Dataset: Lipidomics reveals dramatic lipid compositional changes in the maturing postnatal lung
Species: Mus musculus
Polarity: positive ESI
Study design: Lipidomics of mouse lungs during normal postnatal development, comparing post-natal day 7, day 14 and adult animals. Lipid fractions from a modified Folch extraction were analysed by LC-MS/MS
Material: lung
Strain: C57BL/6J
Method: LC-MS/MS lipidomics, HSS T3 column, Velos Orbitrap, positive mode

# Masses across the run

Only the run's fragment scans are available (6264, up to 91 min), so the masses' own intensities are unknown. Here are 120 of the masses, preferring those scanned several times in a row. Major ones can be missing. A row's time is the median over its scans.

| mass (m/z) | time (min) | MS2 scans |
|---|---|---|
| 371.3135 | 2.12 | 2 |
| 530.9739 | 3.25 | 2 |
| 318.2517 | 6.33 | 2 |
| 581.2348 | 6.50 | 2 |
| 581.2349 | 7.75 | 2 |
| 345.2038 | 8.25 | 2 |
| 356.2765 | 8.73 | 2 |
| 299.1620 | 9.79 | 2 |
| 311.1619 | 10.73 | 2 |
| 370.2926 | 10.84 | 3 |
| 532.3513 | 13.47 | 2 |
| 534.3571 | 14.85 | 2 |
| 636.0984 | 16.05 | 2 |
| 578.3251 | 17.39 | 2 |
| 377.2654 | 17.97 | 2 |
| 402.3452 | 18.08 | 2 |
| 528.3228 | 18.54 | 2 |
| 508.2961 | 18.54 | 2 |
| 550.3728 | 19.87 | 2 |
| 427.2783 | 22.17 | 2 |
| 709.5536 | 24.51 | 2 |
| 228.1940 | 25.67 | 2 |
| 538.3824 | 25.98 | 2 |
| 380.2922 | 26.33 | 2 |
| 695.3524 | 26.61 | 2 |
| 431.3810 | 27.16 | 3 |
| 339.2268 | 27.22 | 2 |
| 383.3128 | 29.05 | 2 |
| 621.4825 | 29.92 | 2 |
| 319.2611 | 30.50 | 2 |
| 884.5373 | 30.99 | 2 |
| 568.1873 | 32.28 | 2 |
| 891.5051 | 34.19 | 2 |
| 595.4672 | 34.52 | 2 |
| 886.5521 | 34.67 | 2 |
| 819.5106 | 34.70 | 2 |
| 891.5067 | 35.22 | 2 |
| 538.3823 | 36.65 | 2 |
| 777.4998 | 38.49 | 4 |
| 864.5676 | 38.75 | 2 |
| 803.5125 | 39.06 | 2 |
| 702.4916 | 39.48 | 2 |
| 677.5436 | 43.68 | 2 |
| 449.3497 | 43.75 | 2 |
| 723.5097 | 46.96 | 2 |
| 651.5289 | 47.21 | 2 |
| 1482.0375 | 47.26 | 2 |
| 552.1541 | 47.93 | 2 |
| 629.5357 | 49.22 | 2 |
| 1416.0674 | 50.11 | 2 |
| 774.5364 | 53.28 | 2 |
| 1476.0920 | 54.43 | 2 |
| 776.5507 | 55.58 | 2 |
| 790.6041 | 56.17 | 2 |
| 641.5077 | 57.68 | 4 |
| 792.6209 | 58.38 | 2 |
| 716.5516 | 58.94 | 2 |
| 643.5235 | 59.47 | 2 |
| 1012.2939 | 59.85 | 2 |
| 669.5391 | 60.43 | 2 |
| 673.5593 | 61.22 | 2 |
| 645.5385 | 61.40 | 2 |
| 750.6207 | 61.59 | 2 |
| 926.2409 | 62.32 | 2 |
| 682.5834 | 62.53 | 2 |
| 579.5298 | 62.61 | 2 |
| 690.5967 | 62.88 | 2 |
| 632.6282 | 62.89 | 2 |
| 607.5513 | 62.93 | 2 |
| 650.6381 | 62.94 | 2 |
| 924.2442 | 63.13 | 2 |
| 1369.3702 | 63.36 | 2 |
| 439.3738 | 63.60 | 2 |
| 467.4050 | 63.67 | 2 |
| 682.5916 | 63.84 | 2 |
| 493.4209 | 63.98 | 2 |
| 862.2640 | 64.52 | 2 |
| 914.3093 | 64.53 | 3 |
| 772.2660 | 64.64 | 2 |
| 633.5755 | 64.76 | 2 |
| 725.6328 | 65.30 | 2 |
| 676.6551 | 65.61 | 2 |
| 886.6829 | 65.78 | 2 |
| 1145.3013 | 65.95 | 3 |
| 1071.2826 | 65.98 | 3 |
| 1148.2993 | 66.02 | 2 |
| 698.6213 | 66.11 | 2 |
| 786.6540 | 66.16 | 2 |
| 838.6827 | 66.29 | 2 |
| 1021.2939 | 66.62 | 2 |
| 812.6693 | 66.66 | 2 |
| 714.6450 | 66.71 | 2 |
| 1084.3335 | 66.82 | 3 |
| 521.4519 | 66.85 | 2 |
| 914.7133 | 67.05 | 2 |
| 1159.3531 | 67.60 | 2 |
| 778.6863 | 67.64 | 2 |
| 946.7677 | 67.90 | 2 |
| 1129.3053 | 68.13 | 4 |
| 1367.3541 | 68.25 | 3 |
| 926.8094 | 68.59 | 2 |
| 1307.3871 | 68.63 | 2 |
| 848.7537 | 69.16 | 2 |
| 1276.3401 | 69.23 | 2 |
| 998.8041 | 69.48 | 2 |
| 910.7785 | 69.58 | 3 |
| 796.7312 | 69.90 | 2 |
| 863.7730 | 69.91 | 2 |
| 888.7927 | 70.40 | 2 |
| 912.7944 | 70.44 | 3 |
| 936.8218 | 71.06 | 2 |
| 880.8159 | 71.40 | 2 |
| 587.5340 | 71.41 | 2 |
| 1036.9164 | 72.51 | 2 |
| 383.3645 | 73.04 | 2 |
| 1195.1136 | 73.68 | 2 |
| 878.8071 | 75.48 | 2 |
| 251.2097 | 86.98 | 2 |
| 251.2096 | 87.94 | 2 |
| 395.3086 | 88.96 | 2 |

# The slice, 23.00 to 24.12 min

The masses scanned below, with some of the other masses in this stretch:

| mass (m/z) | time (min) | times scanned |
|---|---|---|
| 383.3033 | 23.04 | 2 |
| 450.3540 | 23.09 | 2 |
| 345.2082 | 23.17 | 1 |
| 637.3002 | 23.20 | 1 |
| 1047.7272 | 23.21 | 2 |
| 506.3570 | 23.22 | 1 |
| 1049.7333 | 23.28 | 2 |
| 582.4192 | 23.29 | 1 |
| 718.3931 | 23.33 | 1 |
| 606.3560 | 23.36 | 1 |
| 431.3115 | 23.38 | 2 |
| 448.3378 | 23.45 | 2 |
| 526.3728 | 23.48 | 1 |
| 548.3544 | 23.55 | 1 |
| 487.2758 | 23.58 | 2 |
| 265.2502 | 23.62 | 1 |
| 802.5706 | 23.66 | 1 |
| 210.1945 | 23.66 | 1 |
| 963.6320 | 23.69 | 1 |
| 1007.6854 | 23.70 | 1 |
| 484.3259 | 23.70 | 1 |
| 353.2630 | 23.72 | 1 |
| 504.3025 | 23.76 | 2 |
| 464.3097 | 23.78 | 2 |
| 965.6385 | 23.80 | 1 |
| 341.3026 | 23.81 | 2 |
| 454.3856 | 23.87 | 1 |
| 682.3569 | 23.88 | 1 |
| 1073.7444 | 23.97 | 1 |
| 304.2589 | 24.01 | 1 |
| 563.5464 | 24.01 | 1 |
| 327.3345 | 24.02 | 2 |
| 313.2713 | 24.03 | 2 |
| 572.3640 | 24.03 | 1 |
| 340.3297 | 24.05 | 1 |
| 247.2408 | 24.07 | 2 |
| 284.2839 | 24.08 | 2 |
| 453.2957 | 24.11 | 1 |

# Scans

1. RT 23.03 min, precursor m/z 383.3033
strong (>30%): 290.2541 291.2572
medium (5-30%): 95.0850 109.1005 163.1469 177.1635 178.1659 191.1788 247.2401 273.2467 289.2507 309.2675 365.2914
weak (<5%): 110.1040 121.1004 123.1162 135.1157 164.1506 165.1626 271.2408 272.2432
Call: Fragments with one fitting formula: 163.1469 C12H19+, 109.1005 C8H13+, 95.0850 C7H11+. No formula scored well. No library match.

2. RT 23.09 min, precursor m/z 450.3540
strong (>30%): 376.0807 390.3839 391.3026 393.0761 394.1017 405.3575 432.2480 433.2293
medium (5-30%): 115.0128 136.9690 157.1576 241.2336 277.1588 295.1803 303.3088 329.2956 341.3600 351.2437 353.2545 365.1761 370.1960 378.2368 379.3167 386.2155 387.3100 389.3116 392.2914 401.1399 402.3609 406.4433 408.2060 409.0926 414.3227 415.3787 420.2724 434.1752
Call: Best ion formula, uncertain: C27H48NO4+. Some main peaks are unassigned, so the spectrum may be mixed.

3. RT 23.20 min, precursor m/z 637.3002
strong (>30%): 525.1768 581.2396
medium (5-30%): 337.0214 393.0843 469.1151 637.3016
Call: Losses from the precursor: C4H8 to 581.2396. Ranked ion formulas (unconfirmed): C27H50NaO15+ 0.40. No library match.

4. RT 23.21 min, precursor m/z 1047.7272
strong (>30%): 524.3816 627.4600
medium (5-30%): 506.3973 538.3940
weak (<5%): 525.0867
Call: Composition C52H109N2O14P2+; not identified further. A better scan would help confirm this. Some main peaks are unassigned, so the spectrum may be mixed.

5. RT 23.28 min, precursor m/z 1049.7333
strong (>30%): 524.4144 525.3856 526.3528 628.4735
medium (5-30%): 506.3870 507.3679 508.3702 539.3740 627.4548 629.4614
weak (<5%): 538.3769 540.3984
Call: Composition C52H109N2O14P2+; not identified further. What was isolated is the M+2 isotope of that ion.

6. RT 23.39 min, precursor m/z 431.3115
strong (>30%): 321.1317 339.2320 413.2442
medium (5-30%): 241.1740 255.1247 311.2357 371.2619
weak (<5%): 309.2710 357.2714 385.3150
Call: Best ion formula, uncertain: C27H43O4+. Some main peaks are unassigned, so the spectrum may be mixed.

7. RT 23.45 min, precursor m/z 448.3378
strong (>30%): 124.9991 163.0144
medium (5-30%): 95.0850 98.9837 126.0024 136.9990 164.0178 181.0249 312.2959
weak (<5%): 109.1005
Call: Best ion formula, uncertain: C27H46NO4+. A better scan would help confirm this. Some main peaks are unassigned, so the spectrum may be mixed.

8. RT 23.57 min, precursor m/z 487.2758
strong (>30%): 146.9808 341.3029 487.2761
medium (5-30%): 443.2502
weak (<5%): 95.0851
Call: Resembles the [M+Na]+ spectrum of LPA 18:0 (m/z 461.2639); the precursor differs by +C2H2. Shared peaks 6, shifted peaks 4. Formula C23H45O7P, [M+Na]+. Reads as C2H2 more (two carbons and a double bond). The formula is firmer than the structure.
Peaks: 95.0851 C7H11+; 146.9808 C2H5NaO4P+; 341.3029 C21H41O3+ (loss of C2H4NaO4P); 443.2502 C21H41NaO6P+ (loss of C2H4O); 487.2761 C23H45NaO7P+ (precursor)

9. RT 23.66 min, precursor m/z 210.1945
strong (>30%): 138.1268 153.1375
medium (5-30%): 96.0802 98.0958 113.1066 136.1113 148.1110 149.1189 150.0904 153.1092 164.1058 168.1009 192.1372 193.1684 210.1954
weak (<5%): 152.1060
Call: Ion C12H24N3+, likely [M+H]+ of C12H23N3; structure open. Estimated probability 0.84.
Peaks: 96.0802 C6H10N+ (loss of C6H14N2); 98.0958 C6H12N+ (loss of C6H12N2); 113.1066 C6H13N2+ (loss of C6H11N); 136.1113 C9H14N+ (loss of C3H10N2); 138.1268 C9H16N+ (loss of C3H8N2); 149.1189 C10H15N+•; 153.1375 C9H17N2+ (loss of C3H7N); 193.1684 C12H21N2+ (loss of NH3); 210.1954 C12H24N3+ (precursor)

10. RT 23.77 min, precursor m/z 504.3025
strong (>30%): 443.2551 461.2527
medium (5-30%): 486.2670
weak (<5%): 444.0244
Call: Best ion formula, uncertain: C23H48NNaO7P+.

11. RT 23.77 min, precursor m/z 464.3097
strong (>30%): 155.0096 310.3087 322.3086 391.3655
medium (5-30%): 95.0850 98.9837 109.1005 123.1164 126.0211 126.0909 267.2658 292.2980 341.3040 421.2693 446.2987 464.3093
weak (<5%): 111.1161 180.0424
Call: Composition C23H47NO6P+; not identified further. Estimated probability 0.99.
Peaks: 95.0850 C7H11+; 98.9837 H4O4P+; 109.1005 C8H13+; 111.1161 C8H15+; 123.1164 C9H15+; 126.0909 C7H12NO+; 155.0096 C3H8O5P+; 267.2658 C18H35O+ (loss of C5H12NO5P); 292.2980 C20H38N+ (loss of C3H9O6P); 310.3087 C20H40NO+ (loss of C3H7O5P); 322.3086 C21H40NO+ (loss of C2H7O5P); 341.3040 C21H41O3+ (loss of C2H6NO3P); 421.2693 C21H42O6P+ (loss of C2H5N); 446.2987 C23H45NO5P+ (loss of H2O); 464.3093 C23H47NO6P+ (precursor)

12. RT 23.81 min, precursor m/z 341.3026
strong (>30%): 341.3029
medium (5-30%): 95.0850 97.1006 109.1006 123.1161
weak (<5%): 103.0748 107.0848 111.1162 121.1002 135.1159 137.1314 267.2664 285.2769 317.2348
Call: Likely the lipid MG 18:0 (C21H42O4, [M+H-H2O]+). Estimated probability 0.82.
Peaks: 95.0850 C7H11+; 97.1006 C7H13+; 103.0748 C5H11O2+; 107.0848 C8H11+; 109.1006 C8H13+; 111.1162 C8H15+; 121.1002 C9H13+; 123.1161 C9H15+; 135.1159 C10H15+; 137.1314 C10H17+; 267.2664 C18H35O+ (loss of C3H6O2); 285.2769 C18H37O2+ (loss of C3H4O); 341.3029 C21H41O3+ (precursor)

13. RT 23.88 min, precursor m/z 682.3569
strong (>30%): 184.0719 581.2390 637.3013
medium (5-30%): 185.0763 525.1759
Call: Losses from the precursor: C2H7N to 637.3013. Ranked ion formulas (unconfirmed): C35H56NO10S+ 0.10. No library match.

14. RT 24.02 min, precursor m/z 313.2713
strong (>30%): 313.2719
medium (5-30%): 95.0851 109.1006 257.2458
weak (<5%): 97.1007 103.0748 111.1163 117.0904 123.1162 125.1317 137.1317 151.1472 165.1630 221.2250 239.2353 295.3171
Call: Composition C19H37O3+; not identified further. Estimated probability 1.00. Class: Glycerolipids.
Peaks: 95.0851 C7H11+; 97.1007 C7H13+; 103.0748 C5H11O2+; 109.1006 C8H13+; 111.1163 C8H15+; 117.0904 C6H13O2+ (loss of C13H24O); 123.1162 C9H15+ (loss of C10H22O3); 125.1317 C9H17+ (loss of C10H20O3); 137.1317 C10H17+ (loss of C9H20O3); 151.1472 C11H19+ (loss of C8H18O3); 165.1630 C12H21+ (loss of C7H16O3); 221.2250 C16H29+ (loss of C3H8O3); 239.2353 C16H31O+ (loss of C3H6O2); 257.2458 C16H33O2+ (loss of C3H4O); 313.2719 C19H37O3+ (precursor)

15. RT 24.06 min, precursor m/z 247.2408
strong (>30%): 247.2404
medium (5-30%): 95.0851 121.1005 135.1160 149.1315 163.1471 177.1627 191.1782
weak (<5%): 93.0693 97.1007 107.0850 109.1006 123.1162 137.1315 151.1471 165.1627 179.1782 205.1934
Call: Composition C18H31+; not identified further. Estimated probability 1.00.
Peaks: 93.0693 C7H9+ (loss of C11H22); 95.0851 C7H11+ (loss of C11H20); 97.1007 C7H13+ (loss of C11H18); 107.0850 C8H11+ (loss of C10H20); 109.1006 C8H13+ (loss of C10H18); 121.1005 C9H13+ (loss of C9H18); 123.1162 C9H15+ (loss of C9H16); 135.1160 C10H15+ (loss of C8H16); 137.1315 C10H17+ (loss of C8H14); 149.1315 C11H17+ (loss of C7H14); 151.1471 C11H19+ (loss of C7H12); 163.1471 C12H19+ (loss of C6H12); 165.1627 C12H21+ (loss of C6H10); 177.1627 C13H21+ (loss of C5H10); 179.1782 C13H23+ (loss of C5H8); 191.1782 C14H23+ (loss of C4H8); 205.1934 C15H25+ (loss of C3H6); 247.2404 C18H31+ (precursor)

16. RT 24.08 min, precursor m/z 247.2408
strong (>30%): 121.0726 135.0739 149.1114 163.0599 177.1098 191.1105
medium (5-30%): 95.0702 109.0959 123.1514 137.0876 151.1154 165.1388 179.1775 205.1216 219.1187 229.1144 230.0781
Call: Composition C18H31+; not identified further. A better scan would help confirm this. Some main peaks are unassigned, so the spectrum may be mixed.

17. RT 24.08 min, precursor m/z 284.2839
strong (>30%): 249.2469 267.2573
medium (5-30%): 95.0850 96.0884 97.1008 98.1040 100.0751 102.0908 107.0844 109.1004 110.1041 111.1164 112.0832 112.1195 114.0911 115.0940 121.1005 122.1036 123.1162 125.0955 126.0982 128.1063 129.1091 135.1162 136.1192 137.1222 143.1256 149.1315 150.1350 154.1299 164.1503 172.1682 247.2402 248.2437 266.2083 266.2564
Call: Losses from the precursor: NH3 to 267.2573, H2O + NH3 to 249.2469. No formula scored well. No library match.

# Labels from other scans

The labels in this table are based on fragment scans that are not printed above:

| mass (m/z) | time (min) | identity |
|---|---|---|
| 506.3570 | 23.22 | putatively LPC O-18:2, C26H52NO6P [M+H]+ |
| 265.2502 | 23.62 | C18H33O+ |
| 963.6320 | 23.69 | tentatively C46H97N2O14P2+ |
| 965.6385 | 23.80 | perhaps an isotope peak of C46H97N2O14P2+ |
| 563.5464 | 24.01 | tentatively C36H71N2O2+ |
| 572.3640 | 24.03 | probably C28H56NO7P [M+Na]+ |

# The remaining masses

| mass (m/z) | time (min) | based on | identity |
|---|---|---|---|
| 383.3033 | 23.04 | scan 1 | no label |
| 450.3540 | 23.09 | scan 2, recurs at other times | tentatively C27H48NO4+ (the spectrum may be mixed) (perhaps background, or a peak's tail) |
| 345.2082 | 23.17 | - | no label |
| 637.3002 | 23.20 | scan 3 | no label |
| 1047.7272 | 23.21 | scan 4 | probably C52H109N2O14P2+ (the spectrum may be mixed) |
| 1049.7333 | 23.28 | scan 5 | perhaps an isotope peak of C52H109N2O14P2+ |
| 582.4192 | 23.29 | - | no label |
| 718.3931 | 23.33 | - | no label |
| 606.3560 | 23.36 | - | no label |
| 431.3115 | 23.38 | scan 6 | tentatively C27H43O4+ (the spectrum may be mixed) |
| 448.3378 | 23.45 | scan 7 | tentatively C27H46NO4+ (the spectrum may be mixed) |
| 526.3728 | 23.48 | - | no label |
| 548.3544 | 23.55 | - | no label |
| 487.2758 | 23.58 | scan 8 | probably C23H45O7P [M+Na]+ |
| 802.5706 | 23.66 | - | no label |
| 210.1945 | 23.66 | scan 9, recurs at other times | probably C12H23N3 [M+H]+ (perhaps background, or a peak's tail) |
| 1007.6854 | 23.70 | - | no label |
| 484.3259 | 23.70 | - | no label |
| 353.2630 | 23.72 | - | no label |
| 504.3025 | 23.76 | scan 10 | tentatively C23H48NNaO7P+ |
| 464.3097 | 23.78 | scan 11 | C23H47NO6P+ |
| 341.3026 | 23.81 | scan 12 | likely MG 18:0, C21H42O4 [M+H-H2O]+ |
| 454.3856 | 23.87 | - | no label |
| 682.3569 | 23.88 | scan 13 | no label |
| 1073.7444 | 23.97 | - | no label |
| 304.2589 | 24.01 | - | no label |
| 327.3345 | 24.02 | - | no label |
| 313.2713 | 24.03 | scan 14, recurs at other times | C19H37O3+ (perhaps background, or a peak's tail) |
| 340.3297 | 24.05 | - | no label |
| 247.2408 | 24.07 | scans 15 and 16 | C18H31+ |
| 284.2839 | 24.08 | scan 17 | no label |
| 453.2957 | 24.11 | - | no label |